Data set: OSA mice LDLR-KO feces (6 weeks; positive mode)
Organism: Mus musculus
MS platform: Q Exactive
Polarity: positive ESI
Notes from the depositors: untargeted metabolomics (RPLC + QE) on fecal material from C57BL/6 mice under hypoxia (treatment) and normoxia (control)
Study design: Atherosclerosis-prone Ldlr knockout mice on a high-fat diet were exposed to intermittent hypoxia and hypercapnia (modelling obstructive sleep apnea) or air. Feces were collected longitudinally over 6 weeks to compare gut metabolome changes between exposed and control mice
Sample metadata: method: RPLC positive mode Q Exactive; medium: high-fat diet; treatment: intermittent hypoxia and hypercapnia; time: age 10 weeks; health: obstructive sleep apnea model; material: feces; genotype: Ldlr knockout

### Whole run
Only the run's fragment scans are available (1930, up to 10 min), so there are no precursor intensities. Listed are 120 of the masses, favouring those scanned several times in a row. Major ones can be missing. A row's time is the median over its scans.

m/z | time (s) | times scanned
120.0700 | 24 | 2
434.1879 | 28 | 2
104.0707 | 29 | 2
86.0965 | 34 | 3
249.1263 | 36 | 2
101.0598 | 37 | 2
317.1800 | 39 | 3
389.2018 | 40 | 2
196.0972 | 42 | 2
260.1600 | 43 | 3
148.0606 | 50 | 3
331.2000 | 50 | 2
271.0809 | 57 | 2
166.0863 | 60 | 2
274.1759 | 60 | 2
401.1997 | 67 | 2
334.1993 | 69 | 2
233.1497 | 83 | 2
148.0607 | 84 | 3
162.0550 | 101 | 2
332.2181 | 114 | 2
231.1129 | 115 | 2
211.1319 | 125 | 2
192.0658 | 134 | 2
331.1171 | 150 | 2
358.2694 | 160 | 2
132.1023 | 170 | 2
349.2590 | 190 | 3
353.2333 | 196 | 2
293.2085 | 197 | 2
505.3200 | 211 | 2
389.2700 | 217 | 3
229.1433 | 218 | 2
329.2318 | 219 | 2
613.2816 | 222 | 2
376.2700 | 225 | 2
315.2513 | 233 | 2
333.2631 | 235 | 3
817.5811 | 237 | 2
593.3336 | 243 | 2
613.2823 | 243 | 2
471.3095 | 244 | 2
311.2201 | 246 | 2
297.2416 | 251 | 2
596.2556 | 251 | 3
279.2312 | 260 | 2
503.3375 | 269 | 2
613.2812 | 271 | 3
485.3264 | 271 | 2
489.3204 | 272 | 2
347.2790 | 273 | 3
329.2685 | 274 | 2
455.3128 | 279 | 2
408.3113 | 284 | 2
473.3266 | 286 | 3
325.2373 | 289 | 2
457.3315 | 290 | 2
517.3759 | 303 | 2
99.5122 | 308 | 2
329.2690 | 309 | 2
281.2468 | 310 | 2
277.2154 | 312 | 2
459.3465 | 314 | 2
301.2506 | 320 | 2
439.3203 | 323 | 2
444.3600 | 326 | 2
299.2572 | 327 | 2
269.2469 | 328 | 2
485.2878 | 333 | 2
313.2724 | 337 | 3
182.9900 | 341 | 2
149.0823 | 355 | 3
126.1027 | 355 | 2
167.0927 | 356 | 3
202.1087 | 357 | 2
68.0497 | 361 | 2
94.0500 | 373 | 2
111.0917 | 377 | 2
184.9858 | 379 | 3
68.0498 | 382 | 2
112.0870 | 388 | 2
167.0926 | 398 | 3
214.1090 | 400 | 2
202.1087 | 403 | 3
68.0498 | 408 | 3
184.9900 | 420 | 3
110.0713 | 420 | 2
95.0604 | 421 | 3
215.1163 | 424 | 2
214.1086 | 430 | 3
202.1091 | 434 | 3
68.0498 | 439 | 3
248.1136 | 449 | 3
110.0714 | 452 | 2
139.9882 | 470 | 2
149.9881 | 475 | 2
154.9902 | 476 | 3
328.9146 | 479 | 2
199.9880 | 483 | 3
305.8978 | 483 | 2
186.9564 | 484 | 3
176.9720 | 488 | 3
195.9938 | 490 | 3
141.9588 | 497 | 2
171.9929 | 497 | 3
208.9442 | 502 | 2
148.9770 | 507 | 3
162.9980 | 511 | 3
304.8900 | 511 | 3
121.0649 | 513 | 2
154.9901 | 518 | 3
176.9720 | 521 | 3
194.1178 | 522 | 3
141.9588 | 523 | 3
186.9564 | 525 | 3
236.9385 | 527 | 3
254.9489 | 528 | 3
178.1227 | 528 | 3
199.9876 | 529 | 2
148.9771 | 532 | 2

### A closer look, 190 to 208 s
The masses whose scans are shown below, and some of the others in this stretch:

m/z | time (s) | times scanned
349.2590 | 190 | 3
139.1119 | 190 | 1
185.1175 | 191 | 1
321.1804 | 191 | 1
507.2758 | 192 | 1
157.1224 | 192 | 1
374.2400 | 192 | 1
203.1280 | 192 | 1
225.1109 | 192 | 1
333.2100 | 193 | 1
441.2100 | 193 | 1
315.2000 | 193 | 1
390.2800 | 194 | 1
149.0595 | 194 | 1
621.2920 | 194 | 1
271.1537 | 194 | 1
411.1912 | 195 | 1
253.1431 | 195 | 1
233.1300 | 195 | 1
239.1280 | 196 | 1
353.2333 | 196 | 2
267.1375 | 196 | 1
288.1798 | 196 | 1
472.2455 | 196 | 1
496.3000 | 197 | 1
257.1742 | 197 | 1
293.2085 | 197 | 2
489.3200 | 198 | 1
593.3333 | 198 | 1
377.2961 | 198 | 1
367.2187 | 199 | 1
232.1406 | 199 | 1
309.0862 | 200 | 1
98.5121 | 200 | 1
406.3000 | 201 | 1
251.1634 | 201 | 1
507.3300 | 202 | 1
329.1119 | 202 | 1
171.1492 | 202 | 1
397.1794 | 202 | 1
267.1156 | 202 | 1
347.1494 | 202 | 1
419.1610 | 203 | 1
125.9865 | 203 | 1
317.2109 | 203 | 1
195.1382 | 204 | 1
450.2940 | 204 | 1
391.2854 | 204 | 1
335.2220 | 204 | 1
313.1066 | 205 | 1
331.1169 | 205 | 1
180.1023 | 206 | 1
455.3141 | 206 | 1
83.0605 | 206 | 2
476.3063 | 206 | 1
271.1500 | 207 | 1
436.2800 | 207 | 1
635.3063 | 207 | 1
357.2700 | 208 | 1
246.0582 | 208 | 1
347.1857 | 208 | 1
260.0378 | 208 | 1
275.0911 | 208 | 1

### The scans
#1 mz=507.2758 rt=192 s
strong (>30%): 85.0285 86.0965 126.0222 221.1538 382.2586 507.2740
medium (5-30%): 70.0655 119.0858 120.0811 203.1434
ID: Ion C23H43N2O8S+, likely [M+H]+ of C23H42N2O8S; structure open.
Assigned peaks:
70.0655: C4H8N+
85.0285: C4H5O2+
86.0965: C5H12N+
119.0858: C9H11+
120.0811: C8H10N+
126.0222: C2H8NO3S+
203.1434: C14H19O+
221.1538: C14H21O2+
382.2586: C21H36NO5+ loss of C2H7NO3S
507.2740: C23H43N2O8S+ precursor
Ranked candidates for C23H42N2O8S [M+H]+:
C[N+](C)(C)CC(CC(=O)[O-])OC(=O)CCCCCCCC=CCCCC(=O)NCCS(=O)(=O)O (in silico) (0.11)
something else (0.89)

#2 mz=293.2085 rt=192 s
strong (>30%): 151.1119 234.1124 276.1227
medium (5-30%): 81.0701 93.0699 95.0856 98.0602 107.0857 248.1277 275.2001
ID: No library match. No formula scored well. Low-mass fragments fit 95.0856 C7H11+, 93.0699 C7H9+, 81.0701 C6H9+.

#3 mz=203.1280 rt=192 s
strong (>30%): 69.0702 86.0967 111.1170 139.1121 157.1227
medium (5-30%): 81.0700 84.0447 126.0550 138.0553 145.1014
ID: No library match. No formula scored well. Losses from the precursor: CH2O2 to 157.1227, CH2O2 + H2O to 139.1121. Low-mass fragments fit 111.1170 C8H15+, 86.0967 C5H12N+, 81.0700 C6H9+, 69.0702 C5H9+. Often a marker: 86.0967 (leucine or isoleucine immonium); isomers are possible.

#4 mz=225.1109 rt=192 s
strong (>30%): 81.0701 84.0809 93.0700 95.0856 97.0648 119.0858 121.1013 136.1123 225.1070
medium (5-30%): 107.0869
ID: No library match. No formula scored well. Losses from the precursor: C5H8O4 to 93.0700. Low-mass fragments fit 119.0858 C9H11+, 95.0856 C7H11+, 93.0700 C7H9+, 84.0809 C5H10N+, 81.0701 C6H9+. Often a marker: 84.0809 (lysine or pipecolate immonium); isomers are possible.

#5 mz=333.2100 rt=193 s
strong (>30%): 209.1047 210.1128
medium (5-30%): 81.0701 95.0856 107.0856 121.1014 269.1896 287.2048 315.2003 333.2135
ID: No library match. No formula scored well. Losses from the precursor: H2O to 315.2003, CH2O2 to 287.2048. Low-mass fragments fit 107.0856 C8H11+, 95.0856 C7H11+, 81.0701 C6H9+.

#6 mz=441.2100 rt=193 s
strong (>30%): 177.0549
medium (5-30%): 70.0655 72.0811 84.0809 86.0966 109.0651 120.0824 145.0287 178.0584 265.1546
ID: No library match. No formula scored well. Low-mass fragments fit 86.0966 C5H12N+, 84.0809 C5H10N+, 72.0811 C4H10N+, 70.0655 C4H8N+. Often a marker: 86.0966 (leucine or isoleucine immonium); isomers are possible.

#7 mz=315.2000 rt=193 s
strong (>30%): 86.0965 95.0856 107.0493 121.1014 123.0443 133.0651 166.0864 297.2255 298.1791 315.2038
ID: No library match. No formula scored well. Low-mass fragments fit 95.0856 C7H11+, 86.0965 C5H12N+. Often a marker: 86.0965 (leucine or isoleucine immonium); isomers are possible.

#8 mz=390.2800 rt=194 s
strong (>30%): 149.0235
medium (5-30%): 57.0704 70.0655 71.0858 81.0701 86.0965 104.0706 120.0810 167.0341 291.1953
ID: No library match. No formula scored well. Low-mass fragments fit 120.0810 C8H10N+, 104.0706 C4H10NO2+, 86.0965 C5H12N+, 81.0701 C6H9+, 71.0858 C5H11+, 70.0655 C4H8N+, 57.0704 C4H9+. Often a marker: 120.0810 (phenylalanine immonium), 86.0965 (leucine or isoleucine immonium); isomers are possible.

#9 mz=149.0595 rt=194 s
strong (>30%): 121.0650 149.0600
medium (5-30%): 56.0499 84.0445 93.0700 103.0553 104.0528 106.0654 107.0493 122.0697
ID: Ion C9H9O2+, likely [M+H]+ of C9H8O2; structure open.
Assigned peaks:
93.0700: C7H9+ loss of C2O2
103.0553: C8H7+ loss of CH2O2
107.0493: C7H7O+ loss of C2H2O
121.0650: C8H9O+ loss of CO
149.0600: C9H9O2+ precursor

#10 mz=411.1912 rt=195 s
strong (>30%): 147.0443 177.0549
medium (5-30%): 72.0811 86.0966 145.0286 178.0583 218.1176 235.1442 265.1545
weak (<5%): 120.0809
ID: Likely COc1cc(C=CC(=O)NCCCCNC(=O)C=Cc2ccc(O)cc2)ccc1O (C23H26N2O5, [M+H]+). Class: Cinnamic acids and derivatives.
Assigned peaks:
72.0811: C4H10N+
86.0966: C5H12N+
120.0809: C8H10N+
145.0286: C9H5O2+
147.0443: C9H7O2+ coumaroyl acylium
177.0549: C10H9O3+ feruloyl acylium
218.1176: C13H16NO2+ (piece *CCCCNC(=O)C=Cc1ccc(O)cc1)
235.1442: C13H19N2O2+ (piece *NCCCCNC(=O)C=Cc1ccc(O)cc1)
265.1545: C14H21N2O3+ loss of C9H6O2
Ranked candidates for C23H26N2O5 [M+H]+:
COc1cc(C=CC(=O)NCCCCNC(=O)C=Cc2ccc(O)cc2)ccc1O (0.70)
Coumaroyl feruloylputrescine, COc1cc(C=CC(=O)N(CCCCN)C(=O)C=Cc2ccc(O)cc2)ccc1O (0.04)
something else (0.26)

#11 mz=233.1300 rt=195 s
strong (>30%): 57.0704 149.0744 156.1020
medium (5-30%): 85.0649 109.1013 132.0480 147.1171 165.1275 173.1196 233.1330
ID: Best ion formula, uncertain: C10H21N2O2S+. This spectrum alone may not be enough to confirm it.
Assigned peaks:
57.0704: C4H9+ loss of C6H12N2O2S
85.0649: C5H9O+ loss of C5H12N2OS
109.1013: C8H13+ loss of C2H8N2O2S
132.0480: C5H10NOS+ loss of C5H11NO
149.0744: C5H13N2OS+ loss of C5H8O
156.1020: C8H14NO2+ loss of C2H7NS
233.1330: C10H21N2O2S+ precursor

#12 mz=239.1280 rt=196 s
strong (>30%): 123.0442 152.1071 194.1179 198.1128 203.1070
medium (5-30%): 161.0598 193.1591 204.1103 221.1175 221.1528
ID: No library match. No formula scored well. Losses from the precursor: H2O to 221.1175, 2 H2O to 203.1070.

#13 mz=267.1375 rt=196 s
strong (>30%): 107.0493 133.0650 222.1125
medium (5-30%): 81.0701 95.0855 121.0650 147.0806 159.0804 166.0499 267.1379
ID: Ion C18H19O2+, likely [M+H]+ of C18H18O2; structure open.
Assigned peaks:
81.0701: C6H9+ loss of C12H10O2
95.0855: C7H11+ loss of C11H8O2
107.0493: C7H7O+ loss of C11H12O
121.0650: C8H9O+ loss of C10H10O
133.0650: C9H9O+ loss of C9H10O
147.0806: C10H11O+ loss of C8H8O
159.0804: C11H11O+ loss of C7H8O
267.1379: C18H19O2+ precursor
Ranked candidates for C18H18O2 [M+H]+:
4b,5,6,10b,11,12-hexahydrochrysene-2,8-diol, Oc1ccc2c(c1)CCC1c3ccc(O)cc3CCC21 (0.07)
Oc1ccc2c(c1)CCC1(C2)Cc2ccc(O)cc2C1 (0.05)
Oc1ccc2c(c1)CC1(CC2)Cc2ccc(O)cc2C1 (0.04)
something else (0.84)

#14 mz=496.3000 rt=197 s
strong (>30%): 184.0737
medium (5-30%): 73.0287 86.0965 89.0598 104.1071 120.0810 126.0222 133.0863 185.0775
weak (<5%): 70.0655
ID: Ion C23H47NO8P+, likely [M+H]+ of C23H46NO8P; structure open. Class: Glycerophospholipids.
Assigned peaks:
70.0655: C4H8N+
73.0287: C3H5O2+
86.0965: C5H12N+
89.0598: C4H9O2+
104.1071: C5H14NO+
120.0810: C8H10N+
133.0863: C6H13O3+
184.0737: C5H15NO4P+

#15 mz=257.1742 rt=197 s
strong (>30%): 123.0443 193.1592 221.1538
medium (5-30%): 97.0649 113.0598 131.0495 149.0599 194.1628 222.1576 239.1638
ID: Ion C14H25O4+, likely [M+H]+ of C14H24O4; structure open.
Assigned peaks:
97.0649: C6H9O+ loss of C8H16O3
113.0598: C6H9O2+ loss of C8H16O2
123.0443: C7H7O2+
131.0495: C9H7O+
193.1592: C13H21O+ loss of CH2O2 + H2O
221.1538: C14H21O2+ loss of 2 H2O
239.1638: C14H23O3+ loss of H2O

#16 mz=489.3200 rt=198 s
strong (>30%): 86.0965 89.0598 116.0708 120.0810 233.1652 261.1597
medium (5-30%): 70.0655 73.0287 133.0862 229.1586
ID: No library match. No formula scored well. Low-mass fragments fit 120.0810 C8H10N+, 116.0708 C5H10NO2+, 89.0598 C4H9O2+, 86.0965 C5H12N+, 73.0287 C3H5O2+, 70.0655 C4H8N+. Often a marker: 120.0810 (phenylalanine immonium), 89.0598 (polyethylene glycol unit), 86.0965 (leucine or isoleucine immonium); isomers are possible.

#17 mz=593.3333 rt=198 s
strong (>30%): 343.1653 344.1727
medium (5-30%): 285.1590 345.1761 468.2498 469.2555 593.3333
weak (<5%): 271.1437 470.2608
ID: Ion C33H45N4O6+, likely [M+H]+ of C33H44N4O6; structure open. Class: Tetrapyrroles and derivatives.
Assigned peaks:
285.1590: C17H21N2O2+
343.1653: C19H23N2O4+
344.1727: C19H24N2O4+•
468.2498: C26H34N3O5+ loss of C7H11NO
469.2555: C28H37O6+ loss of C5H8N4
593.3333: C33H45N4O6+ precursor
Ranked candidates for C33H44N4O6 [M+H]+:
CCC1=C(C)C(Cc2[nH]c(C=C3N=C(CC4NC(=O)C(C)C4CC)C(C)=C3CCC(=O)O)c(CCC(=O)O)c2C)NC1=O (in silico) (0.16)
something else (0.84)

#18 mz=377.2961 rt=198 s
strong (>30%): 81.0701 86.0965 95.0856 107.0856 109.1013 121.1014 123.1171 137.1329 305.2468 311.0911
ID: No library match. No formula scored well. Low-mass fragments fit 137.1329 C10H17+, 123.1171 C9H15+, 109.1013 C8H13+, 107.0856 C8H11+, 95.0856 C7H11+, 86.0965 C5H12N+, 81.0701 C6H9+. Often a marker: 86.0965 (leucine or isoleucine immonium); isomers are possible.

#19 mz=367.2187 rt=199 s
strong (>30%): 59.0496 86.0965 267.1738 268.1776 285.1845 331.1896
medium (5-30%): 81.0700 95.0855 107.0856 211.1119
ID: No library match. No formula scored well. Low-mass fragments fit 107.0856 C8H11+, 95.0855 C7H11+, 86.0965 C5H12N+, 81.0700 C6H9+, 59.0496 C3H7O+. Often a marker: 86.0965 (leucine or isoleucine immonium); isomers are possible.

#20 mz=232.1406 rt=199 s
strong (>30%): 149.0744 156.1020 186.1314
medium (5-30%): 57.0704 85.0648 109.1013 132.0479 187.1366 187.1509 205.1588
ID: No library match. No formula scored well. Low-mass fragments fit 109.1013 C8H13+, 57.0704 C4H9+.

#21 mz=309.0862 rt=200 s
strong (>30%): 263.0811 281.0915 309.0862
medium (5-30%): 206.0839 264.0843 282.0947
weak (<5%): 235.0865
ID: Likely Flazin, O=C(O)c1cc2c([nH]c3ccccc32)c(-c2ccc(CO)o2)n1 (C17H12N2O4, [M+H]+).
Assigned peaks:
263.0811: C16H11N2O2+ loss of CH2O2
281.0915: C16H13N2O3+ loss of CO
309.0862: C17H13N2O4+ precursor
Ranked candidates for C17H12N2O4 [M+H]+:
Flazin, O=C(O)c1cc2c([nH]c3ccccc32)c(-c2ccc(CO)o2)n1 (0.75)
something else (0.25)

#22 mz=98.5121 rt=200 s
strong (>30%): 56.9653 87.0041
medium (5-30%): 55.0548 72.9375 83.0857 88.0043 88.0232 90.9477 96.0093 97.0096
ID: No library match. No formula scored well.

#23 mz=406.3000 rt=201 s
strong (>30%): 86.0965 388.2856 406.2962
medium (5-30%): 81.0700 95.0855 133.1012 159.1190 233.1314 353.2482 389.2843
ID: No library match. No formula scored well. Low-mass fragments fit 133.1012 C10H13+, 95.0855 C7H11+, 86.0965 C5H12N+, 81.0700 C6H9+. Often a marker: 86.0965 (leucine or isoleucine immonium); isomers are possible.

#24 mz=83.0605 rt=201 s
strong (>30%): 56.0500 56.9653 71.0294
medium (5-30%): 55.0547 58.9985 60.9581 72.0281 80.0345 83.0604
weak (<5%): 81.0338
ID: The ion is C4H7N2+. A better scan would help confirm this. Much of the strong signal is not assigned to this ion.

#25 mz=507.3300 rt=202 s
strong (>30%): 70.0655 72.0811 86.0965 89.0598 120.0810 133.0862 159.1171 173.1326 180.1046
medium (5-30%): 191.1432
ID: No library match. No formula scored well. Low-mass fragments fit 173.1326 C13H17+, 159.1171 C12H15+, 120.0810 C8H10N+, 89.0598 C4H9O2+, 86.0965 C5H12N+, 72.0811 C4H10N+, 70.0655 C4H8N+. Often a marker: 120.0810 (phenylalanine immonium), 89.0598 (polyethylene glycol unit), 86.0965 (leucine or isoleucine immonium); isomers are possible.

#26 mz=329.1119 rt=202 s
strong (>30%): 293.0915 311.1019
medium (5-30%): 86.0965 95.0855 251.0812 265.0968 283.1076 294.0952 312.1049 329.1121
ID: Ion C17H17N2O5+, likely [M+H]+ of C17H16N2O5; structure open.
Assigned peaks:
95.0855: C7H11+
251.0812: C15H11N2O2+ loss of C2H6O3
265.0968: C16H13N2O2+ loss of CH2O2 + H2O
283.1076: C16H15N2O3+ loss of CH2O2
293.0915: C17H13N2O3+ loss of 2 H2O
311.1019: C17H15N2O4+ loss of H2O
329.1121: C17H17N2O5+ precursor

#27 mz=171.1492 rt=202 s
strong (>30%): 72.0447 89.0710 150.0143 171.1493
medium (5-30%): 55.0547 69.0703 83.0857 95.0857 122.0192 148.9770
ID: Tentatively 3-Cyclohexyl-1,1-dimethylurea, CN(C)C(=O)NC1CCCCC1 (C9H18N2O, [M+H]+).
Assigned peaks:
55.0547: C4H7+ loss of C5H12N2O
69.0703: C5H9+ loss of C4H10N2O
72.0447: C3H6NO+ loss of C6H13N
83.0857: C6H11+ loss of C3H8N2O
89.0710: C3H9N2O+ loss of C6H10
95.0857: C7H11+ loss of C2H8N2O
171.1493: C9H19N2O+ precursor
Ranked candidates for C9H18N2O [M+H]+:
3-Cyclohexyl-1,1-dimethylurea, CN(C)C(=O)NC1CCCCC1 (0.60)
something else (0.40)

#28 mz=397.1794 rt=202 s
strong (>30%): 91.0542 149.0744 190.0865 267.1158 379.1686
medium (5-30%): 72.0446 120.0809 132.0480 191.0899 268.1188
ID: Ion C19H29N2O5S+, likely [M+H]+ of C19H28N2O5S; structure open.
Assigned peaks:
72.0446: C3H6NO+
91.0542: C7H7+
120.0809: C8H10N+
132.0480: C5H10NOS+
149.0744: C5H13N2OS+
190.0865: C11H12NO2+
267.1158: C13H19N2O2S+ loss of C6H10O3
379.1686: C19H27N2O4S+ loss of H2O
Ranked candidates for C19H28N2O5S [M+H]+:
CC(C)(CO)C(O)C(=O)NCCC(=O)NCCSC(=O)Cc1ccccc1 (in silico) (0.21)
something else (0.79)

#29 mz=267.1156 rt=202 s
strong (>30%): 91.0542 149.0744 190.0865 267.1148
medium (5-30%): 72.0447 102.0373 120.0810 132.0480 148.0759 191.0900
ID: Tentatively 3-[(2-phenylacetyl)amino]-N-(2-sulfanylethyl)propanamide, O=C(CCNC(=O)Cc1ccccc1)NCCS (C13H18N2O2S, [M+H]+).
Assigned peaks:
72.0447: C3H6NO+ loss of C10H13NOS
91.0542: C7H7+ loss of C6H12N2O2S
102.0373: C4H8NS+ loss of C9H11NO2
120.0810: C8H10N+ loss of C5H9NO2S
132.0480: C5H10NOS+ loss of C8H9NO
148.0759: C9H10NO+ loss of C4H9NOS
149.0744: C5H13N2OS+ loss of C8H6O
190.0865: C11H12NO2+ loss of C2H7NS
267.1148: C13H19N2O2S+ precursor
Ranked candidates for C13H18N2O2S [M+H]+:
3-[(2-phenylacetyl)amino]-N-(2-sulfanylethyl)propanamide, O=C(CCNC(=O)Cc1ccccc1)NCCS (0.63)
something else (0.37)

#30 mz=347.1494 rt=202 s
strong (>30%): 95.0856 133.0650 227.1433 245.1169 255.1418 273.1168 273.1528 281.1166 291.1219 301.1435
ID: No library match. No formula scored well. Losses from the precursor: CH2O2 to 301.1435. Low-mass fragments fit 95.0856 C7H11+.

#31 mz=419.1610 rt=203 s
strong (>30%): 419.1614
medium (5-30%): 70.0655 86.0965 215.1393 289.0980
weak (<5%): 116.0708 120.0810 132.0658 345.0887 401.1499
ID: Comes out with scan 28, and together they fit one molecule, C19H28N2O5S, as [M+H]+ there and [M+Na]+ here. That would make the ion C19H28N2NaO5S+.
Assigned peaks:
70.0655: C4H8N+
86.0965: C5H12N+
116.0708: C5H10NO2+
120.0810: C8H10N+
132.0658: C5H10NO3+
289.0980: C13H18N2NaO2S+ loss of C6H10O3
345.0887: C15H18N2NaO4S+ loss of C4H10O
401.1499: C19H26N2NaO4S+ loss of H2O
419.1614: C19H28N2NaO5S+ precursor

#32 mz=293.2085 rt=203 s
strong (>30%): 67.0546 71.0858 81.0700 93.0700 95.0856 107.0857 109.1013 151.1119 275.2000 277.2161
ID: Level 4: C18H29O3+.
Assigned peaks:
67.0546: C5H7+
71.0858: C5H11+
81.0700: C6H9+
93.0700: C7H9+
95.0856: C7H11+ loss of C11H18O3
107.0857: C8H11+ loss of C10H18O3
109.1013: C8H13+ loss of C10H16O3
151.1119: C10H15O+ loss of C8H14O2
275.2000: C18H27O2+ loss of H2O

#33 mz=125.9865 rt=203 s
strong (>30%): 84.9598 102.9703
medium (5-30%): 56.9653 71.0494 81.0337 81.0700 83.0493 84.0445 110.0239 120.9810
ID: Probably not a sample metabolite as such: calcium adduct ion, CaC3H4NO2+.

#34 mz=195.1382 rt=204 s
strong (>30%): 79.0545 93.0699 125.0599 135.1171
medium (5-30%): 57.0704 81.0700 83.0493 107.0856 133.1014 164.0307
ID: The ion is C12H19O2+.
Assigned peaks:
57.0704: C4H9+ loss of C8H10O2
79.0545: C6H7+ loss of C6H12O2
81.0700: C6H9+ loss of C6H10O2
83.0493: C5H7O+ loss of C7H12O
93.0699: C7H9+ loss of C5H10O2
107.0856: C8H11+ loss of C4H8O2
125.0599: C7H9O2+ loss of C5H10
133.1014: C10H13+ loss of C2H6O2
135.1171: C10H15+ loss of C2H4O2

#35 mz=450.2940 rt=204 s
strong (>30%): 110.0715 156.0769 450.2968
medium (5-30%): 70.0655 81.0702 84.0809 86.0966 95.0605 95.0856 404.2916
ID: Best ion formula, uncertain: C24H40N3O5+.
Assigned peaks:
70.0655: C4H8N+
81.0702: C6H9+
84.0809: C5H10N+
86.0966: C5H12N+
95.0605: C5H7N2+
95.0856: C7H11+
110.0715: C5H8N3+
156.0769: C6H10N3O2+
404.2916: C23H38N3O3+ loss of CH2O2
450.2968: C24H40N3O5+ precursor

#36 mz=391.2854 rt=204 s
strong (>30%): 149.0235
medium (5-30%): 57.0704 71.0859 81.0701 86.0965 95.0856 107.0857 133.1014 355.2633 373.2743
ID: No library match. No formula scored well. Losses from the precursor: H2O to 373.2743, 2 H2O to 355.2633. Low-mass fragments fit 133.1014 C10H13+, 107.0857 C8H11+, 95.0856 C7H11+, 86.0965 C5H12N+, 81.0701 C6H9+, 71.0859 C5H11+, 57.0704 C4H9+.

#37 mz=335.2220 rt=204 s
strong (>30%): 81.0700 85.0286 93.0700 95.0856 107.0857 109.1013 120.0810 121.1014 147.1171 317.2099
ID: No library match. No formula scored well. Low-mass fragments fit 147.1171 C11H15+, 120.0810 C8H10N+, 109.1013 C8H13+, 107.0857 C8H11+, 95.0856 C7H11+, 93.0700 C7H9+, 85.0286 C4H5O2+, 81.0700 C6H9+. Often a marker: 120.0810 (phenylalanine immonium); isomers are possible.

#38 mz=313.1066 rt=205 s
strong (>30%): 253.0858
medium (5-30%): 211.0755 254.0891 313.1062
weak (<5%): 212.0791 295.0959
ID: Best ion formula, uncertain: C18H17O5+.
Assigned peaks:
211.0755: C14H11O2+ loss of C4H6O3
253.0858: C16H13O3+ loss of C2H4O2
313.1062: C18H17O5+ precursor
Ranked candidates for C18H16O5 [M+H]+:
Combretastatin D-1, O=C1CCc2ccc(O)c(c2)Oc2ccc(cc2)C2OC2CO1 (0.26)
O=C1CCc2ccc(O)c(c2)Oc2cccc(c2)C2OC2CO1 (0.04)
something else (0.70)

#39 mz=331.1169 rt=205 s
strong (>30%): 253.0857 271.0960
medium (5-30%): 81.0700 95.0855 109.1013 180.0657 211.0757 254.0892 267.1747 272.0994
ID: Ion C18H19O6+, likely [M+H]+ of C18H18O6; structure open.
Assigned peaks:
81.0700: C6H9+
95.0855: C7H11+
109.1013: C8H13+
211.0757: C14H11O2+ loss of C4H8O4
253.0857: C16H13O3+ loss of C2H6O3
271.0960: C16H15O4+ loss of C2H4O2

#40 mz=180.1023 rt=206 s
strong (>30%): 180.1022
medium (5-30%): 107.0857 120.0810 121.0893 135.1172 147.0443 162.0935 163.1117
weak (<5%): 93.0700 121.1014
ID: Ion C10H14NO2+, likely [M+H]+ of C10H13NO2; structure open.
Assigned peaks:
93.0700: C7H9+ loss of C3H5NO2
107.0857: C8H11+ loss of C2H3NO2
120.0810: C8H10N+ loss of C2H4O2
180.1022: C10H14NO2+ precursor

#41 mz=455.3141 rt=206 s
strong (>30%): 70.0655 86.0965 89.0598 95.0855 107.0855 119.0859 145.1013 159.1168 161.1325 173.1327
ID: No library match. No formula scored well. Low-mass fragments fit 173.1327 C13H17+, 161.1325 C12H17+, 159.1168 C12H15+, 145.1013 C11H13+, 119.0859 C9H11+, 107.0855 C8H11+, 95.0855 C7H11+, 89.0598 C4H9O2+, 86.0965 C5H12N+, 70.0655 C4H8N+. Often a marker: 89.0598 (polyethylene glycol unit), 86.0965 (leucine or isoleucine immonium), 70.0655 (proline immonium); isomers are possible.

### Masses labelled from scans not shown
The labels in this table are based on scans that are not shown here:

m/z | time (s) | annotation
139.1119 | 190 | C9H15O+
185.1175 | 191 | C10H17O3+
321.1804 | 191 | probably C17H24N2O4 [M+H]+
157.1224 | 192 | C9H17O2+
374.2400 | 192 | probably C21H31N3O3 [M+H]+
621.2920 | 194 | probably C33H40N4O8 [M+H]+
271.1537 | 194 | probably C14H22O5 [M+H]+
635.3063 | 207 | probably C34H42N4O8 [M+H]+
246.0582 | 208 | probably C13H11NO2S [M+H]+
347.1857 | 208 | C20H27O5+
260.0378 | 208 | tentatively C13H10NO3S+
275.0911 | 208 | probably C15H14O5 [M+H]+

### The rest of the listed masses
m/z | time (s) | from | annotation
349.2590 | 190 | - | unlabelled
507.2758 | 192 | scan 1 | probably C23H42N2O8S [M+H]+
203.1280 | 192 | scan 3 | unlabelled
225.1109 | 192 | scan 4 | unlabelled
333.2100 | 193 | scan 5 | unlabelled
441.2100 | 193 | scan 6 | unlabelled
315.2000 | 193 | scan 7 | unlabelled
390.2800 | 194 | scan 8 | unlabelled
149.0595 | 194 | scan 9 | probably C9H8O2 [M+H]+
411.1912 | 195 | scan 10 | likely COc1cc(C=CC(=O)NCCCCNC(=O)C=Cc2ccc(O)cc2)ccc1O, C23H26N2O5 [M+H]+
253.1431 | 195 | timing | probably [M+H-H2O]+ of the molecule that gives 271.1537 (C14H22O5)
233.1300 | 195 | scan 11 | tentatively C10H21N2O2S+
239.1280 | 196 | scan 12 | unlabelled
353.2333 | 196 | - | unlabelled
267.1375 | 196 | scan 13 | probably C18H18O2 [M+H]+
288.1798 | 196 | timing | probably [M+NH4]+ of the molecule that gives 271.1537 (C14H22O5)
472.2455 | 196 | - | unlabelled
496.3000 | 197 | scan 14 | probably C23H46NO8P [M+H]+
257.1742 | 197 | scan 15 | probably C14H24O4 [M+H]+
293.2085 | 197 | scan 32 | C18H29O3+
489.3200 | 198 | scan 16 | unlabelled
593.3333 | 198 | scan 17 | probably C33H44N4O6 [M+H]+
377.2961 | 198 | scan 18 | unlabelled
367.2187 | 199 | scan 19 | unlabelled
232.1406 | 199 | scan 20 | unlabelled
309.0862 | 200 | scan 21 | likely Flazin, C17H12N2O4 [M+H]+
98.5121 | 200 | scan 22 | unlabelled
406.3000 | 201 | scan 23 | unlabelled
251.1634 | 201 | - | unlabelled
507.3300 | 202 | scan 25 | unlabelled
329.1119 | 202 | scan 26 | probably C17H16N2O5 [M+H]+
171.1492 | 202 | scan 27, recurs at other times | tentatively 3-Cyclohexyl-1,1-dimethylurea, C9H18N2O [M+H]+ (perhaps background, or a peak's tail)
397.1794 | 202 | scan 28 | probably C19H28N2O5S [M+H]+
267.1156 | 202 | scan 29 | tentatively 3-[(2-phenylacetyl)amino]-N-(2-sulfanylethyl)propanamide, C13H18N2O2S [M+H]+
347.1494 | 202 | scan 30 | unlabelled
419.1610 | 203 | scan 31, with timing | probably [M+Na]+ of the molecule that gives 397.1794 (C19H28N2O5S)
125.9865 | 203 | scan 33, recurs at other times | probably a calcium adduct ion (perhaps background, or a peak's tail)
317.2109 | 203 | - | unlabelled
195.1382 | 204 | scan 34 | C12H19O2+
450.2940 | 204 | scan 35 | tentatively C24H40N3O5+
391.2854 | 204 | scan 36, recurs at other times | unlabelled (perhaps background, or a peak's tail)
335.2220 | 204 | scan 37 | unlabelled
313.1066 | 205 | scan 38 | tentatively C18H17O5+
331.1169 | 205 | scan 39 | probably C18H18O6 [M+H]+
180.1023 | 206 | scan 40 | probably C10H13NO2 [M+H]+
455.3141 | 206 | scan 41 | unlabelled
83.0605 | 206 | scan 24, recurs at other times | probably C4H7N2+ (the spectrum may be mixed) (perhaps background, or a peak's tail)
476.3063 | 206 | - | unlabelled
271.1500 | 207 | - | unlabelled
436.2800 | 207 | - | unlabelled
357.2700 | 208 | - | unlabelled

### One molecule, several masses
- At 194 s, 3 masses probably come from one molecule, C14H22O5: 271.1537 [M+H]+, 288.1798 [M+NH4]+ and 253.1431 [M+H-H2O]+.
- At 202 s, 2 masses probably come from one molecule, C19H28N2O5S: 397.1794 [M+H]+ and 419.1610 [M+Na]+.